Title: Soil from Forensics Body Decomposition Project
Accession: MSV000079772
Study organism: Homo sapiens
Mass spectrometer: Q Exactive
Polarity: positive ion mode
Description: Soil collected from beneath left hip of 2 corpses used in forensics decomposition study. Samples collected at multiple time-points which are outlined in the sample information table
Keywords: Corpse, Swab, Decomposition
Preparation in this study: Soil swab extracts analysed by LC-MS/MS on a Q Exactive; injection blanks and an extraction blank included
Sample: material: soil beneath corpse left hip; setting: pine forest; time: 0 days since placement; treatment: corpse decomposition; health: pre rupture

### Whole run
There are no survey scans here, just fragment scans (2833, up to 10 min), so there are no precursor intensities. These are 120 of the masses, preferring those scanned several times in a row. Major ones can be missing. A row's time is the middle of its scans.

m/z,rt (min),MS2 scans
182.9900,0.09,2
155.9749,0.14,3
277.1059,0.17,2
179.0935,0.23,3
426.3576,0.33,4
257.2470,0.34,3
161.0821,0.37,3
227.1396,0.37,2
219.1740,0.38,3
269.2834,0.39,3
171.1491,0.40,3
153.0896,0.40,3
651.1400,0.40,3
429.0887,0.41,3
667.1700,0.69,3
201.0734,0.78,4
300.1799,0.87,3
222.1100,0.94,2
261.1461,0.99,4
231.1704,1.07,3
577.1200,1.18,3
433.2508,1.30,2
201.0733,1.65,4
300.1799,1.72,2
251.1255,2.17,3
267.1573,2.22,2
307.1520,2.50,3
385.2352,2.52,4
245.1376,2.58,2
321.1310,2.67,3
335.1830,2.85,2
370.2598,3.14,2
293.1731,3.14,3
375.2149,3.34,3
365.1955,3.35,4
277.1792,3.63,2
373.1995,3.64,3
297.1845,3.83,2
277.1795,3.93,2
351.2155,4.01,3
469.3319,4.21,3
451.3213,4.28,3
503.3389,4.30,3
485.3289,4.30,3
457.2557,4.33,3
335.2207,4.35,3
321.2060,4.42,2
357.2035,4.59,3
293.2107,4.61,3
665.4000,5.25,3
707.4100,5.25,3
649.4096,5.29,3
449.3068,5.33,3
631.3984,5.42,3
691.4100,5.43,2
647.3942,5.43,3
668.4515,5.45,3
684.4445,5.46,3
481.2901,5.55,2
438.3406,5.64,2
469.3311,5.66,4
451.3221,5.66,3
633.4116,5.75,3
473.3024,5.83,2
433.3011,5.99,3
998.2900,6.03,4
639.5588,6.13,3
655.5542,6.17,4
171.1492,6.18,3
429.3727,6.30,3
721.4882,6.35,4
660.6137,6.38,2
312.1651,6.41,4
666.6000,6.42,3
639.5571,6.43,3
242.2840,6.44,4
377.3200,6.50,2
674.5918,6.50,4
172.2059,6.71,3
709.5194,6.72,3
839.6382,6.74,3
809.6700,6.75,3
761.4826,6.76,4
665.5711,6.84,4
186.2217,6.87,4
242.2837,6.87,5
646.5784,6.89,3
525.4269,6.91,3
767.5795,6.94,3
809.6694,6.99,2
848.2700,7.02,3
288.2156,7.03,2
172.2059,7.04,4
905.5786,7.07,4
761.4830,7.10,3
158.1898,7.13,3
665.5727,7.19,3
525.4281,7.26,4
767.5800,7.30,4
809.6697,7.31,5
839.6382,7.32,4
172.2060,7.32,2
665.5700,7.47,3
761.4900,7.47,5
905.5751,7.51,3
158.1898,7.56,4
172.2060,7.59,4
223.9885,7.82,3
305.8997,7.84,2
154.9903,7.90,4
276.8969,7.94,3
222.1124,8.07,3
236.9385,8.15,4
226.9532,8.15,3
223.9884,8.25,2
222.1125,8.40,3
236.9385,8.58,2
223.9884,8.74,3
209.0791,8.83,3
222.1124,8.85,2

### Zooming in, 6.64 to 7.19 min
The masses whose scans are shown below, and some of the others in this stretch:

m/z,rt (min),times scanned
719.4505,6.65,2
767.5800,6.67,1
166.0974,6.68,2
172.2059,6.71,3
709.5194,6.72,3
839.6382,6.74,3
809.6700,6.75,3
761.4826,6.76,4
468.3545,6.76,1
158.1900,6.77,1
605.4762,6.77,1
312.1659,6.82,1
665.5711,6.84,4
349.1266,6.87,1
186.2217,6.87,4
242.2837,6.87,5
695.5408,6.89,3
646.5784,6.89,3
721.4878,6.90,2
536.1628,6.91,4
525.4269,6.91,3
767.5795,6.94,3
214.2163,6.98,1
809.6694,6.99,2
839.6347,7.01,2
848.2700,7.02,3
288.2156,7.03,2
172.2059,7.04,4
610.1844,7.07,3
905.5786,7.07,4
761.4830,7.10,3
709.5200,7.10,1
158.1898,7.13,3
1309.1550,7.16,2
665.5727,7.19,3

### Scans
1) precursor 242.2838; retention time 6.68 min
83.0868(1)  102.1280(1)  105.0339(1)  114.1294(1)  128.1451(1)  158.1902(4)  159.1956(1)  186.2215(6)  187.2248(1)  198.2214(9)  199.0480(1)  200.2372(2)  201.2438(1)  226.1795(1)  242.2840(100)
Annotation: The ion is C16H36N+. Likely class: Organonitrogen compounds.
Peak assignments:
- 102.1280: C6H16N+
- 158.1902: C10H24N+ (loss of C6H12)
- 186.2215: C12H28N+ (loss of C4H8)
- 198.2214: C13H28N+ (loss of C3H8)
- 200.2372: C13H30N+ (loss of C3H6)
- 242.2840: C16H36N+ precursor

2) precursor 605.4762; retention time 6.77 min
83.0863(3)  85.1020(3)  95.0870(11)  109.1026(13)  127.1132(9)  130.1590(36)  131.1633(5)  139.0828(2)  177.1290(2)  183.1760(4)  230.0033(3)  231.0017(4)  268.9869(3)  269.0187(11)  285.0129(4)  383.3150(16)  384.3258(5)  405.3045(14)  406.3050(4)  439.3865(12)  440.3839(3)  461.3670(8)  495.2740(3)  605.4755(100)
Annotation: Best ion formula, uncertain: C35H66NaO6+.

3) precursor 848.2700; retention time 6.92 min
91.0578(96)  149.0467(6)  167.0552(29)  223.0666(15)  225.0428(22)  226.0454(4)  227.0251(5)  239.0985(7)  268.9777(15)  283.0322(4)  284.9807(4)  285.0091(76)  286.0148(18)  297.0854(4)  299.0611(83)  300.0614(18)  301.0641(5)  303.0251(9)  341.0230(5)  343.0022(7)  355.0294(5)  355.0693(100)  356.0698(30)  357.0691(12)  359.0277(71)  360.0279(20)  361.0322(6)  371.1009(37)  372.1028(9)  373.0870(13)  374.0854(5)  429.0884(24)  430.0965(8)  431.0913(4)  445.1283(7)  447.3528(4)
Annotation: Reads as siloxane background ion.

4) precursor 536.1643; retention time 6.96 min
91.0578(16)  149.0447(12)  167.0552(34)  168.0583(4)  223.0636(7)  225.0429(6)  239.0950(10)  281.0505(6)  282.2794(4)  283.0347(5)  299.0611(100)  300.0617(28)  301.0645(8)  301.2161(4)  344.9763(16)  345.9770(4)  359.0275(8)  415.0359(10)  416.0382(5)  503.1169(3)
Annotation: Reads as siloxane background ion.

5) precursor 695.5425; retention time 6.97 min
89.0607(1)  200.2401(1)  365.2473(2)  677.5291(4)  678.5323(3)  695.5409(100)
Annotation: Reads as inorganic or metal-containing ion. A better scan would help confirm this.

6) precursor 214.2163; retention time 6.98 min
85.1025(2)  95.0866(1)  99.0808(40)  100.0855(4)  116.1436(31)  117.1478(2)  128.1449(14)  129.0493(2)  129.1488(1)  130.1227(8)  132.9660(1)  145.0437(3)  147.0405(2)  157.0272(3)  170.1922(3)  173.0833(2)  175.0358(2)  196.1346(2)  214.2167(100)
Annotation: Best ion formula, uncertain: C13H28NO+. This spectrum alone may not be enough to confirm it.
Peak assignments:
- 99.0808: C6H11O+
- 116.1436: C7H18N+ (loss of C6H10O)
- 130.1227: C7H16NO+ (loss of C6H12)
- 214.2167: C13H28NO+ precursor

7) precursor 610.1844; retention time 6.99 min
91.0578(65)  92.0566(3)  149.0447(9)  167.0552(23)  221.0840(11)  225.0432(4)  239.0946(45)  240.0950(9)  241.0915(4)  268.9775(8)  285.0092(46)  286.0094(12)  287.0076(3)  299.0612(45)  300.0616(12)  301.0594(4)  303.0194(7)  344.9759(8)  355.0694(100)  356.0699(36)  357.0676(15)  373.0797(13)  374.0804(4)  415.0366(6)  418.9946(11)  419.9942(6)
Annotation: Reads as siloxane background ion.

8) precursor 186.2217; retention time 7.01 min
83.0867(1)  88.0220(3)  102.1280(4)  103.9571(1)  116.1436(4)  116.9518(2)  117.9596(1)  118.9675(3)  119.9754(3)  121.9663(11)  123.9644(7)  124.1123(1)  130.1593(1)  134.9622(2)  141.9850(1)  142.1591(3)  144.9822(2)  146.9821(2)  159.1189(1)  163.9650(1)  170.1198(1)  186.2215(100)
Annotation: Best ion formula, uncertain: C12H28N+.

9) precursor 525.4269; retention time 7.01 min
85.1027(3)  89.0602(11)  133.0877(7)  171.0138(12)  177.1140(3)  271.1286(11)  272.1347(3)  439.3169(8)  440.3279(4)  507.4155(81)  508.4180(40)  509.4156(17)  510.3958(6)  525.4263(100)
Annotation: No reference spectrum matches. No formula scored well. Precursor loses H2O to 507.4155. Low-mass fragments fit 89.0602 C4H9O2+.

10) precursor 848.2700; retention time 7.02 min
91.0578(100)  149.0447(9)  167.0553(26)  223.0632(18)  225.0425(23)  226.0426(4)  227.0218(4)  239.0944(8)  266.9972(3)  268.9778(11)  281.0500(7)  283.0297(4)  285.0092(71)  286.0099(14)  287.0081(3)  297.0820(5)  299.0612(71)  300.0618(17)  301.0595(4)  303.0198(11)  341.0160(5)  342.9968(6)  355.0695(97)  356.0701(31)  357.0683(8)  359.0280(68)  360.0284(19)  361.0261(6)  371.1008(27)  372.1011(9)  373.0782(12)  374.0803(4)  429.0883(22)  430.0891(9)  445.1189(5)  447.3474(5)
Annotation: Reads as siloxane background ion.

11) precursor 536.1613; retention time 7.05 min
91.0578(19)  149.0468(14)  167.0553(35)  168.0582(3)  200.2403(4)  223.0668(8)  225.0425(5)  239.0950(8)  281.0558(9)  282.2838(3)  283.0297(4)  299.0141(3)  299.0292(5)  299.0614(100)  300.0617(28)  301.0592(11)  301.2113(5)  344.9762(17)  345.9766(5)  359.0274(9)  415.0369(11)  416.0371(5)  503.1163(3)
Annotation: Reads as siloxane background ion.

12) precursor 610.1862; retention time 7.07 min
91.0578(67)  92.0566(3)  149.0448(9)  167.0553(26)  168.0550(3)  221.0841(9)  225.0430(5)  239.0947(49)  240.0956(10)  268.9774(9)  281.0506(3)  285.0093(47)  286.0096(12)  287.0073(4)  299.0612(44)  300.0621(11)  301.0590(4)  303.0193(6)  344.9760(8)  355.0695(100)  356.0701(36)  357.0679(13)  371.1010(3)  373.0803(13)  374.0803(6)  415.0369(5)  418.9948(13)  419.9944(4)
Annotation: Reads as siloxane background ion.

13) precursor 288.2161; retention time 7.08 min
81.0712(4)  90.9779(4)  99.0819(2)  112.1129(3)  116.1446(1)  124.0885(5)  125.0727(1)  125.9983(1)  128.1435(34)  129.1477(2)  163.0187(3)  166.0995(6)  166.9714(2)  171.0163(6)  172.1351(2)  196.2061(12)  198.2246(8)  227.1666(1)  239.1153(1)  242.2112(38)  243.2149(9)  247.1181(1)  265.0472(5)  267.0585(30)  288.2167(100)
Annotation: Best ion formula, uncertain: C15H30NO4+.
Peak assignments:
- 112.1129: C7H14N+
- 128.1435: C8H18N+
- 196.2061: C13H26N+ (loss of C2H4O4)
- 242.2112: C14H28NO2+ (loss of CH2O2)
- 288.2167: C15H30NO4+ precursor

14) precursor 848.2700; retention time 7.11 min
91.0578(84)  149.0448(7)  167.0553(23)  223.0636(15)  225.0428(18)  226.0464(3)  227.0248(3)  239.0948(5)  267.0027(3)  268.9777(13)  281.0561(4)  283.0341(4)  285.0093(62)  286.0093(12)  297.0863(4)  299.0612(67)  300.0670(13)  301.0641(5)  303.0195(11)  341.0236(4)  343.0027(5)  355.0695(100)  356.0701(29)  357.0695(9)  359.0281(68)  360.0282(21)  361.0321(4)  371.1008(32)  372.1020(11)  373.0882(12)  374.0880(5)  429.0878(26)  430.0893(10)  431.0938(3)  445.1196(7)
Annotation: Reads as siloxane background ion.

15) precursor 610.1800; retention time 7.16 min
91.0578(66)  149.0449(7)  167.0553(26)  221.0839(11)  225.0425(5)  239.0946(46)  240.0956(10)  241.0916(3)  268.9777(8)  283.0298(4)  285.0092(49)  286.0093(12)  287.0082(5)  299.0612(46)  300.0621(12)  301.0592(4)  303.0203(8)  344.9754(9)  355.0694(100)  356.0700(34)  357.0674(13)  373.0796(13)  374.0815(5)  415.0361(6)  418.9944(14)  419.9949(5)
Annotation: Reads as siloxane background ion.

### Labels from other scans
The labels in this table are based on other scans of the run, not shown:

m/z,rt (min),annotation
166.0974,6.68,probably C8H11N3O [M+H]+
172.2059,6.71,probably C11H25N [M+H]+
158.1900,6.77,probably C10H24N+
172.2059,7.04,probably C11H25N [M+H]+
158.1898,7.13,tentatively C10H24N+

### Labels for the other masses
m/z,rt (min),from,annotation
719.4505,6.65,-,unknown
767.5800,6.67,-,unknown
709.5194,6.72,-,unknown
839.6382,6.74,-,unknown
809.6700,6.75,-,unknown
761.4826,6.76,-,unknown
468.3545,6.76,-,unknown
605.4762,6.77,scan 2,tentatively C35H66NaO6+
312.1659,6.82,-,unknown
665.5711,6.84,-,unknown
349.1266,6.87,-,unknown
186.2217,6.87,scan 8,tentatively C12H28N+
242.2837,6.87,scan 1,C16H36N+
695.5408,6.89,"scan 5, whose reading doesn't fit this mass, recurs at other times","unknown (perhaps background, or a peak's tail)"
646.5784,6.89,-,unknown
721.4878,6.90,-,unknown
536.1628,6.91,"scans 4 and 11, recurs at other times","probably a siloxane background ion (perhaps background, or a peak's tail)"
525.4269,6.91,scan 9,unknown
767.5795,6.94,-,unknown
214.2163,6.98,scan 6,tentatively C13H28NO+
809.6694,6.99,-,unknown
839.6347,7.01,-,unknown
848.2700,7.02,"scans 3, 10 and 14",probably a siloxane background ion
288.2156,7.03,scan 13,tentatively C15H30NO4+
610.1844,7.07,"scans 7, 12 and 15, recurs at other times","probably a siloxane background ion (perhaps background, or a peak's tail)"
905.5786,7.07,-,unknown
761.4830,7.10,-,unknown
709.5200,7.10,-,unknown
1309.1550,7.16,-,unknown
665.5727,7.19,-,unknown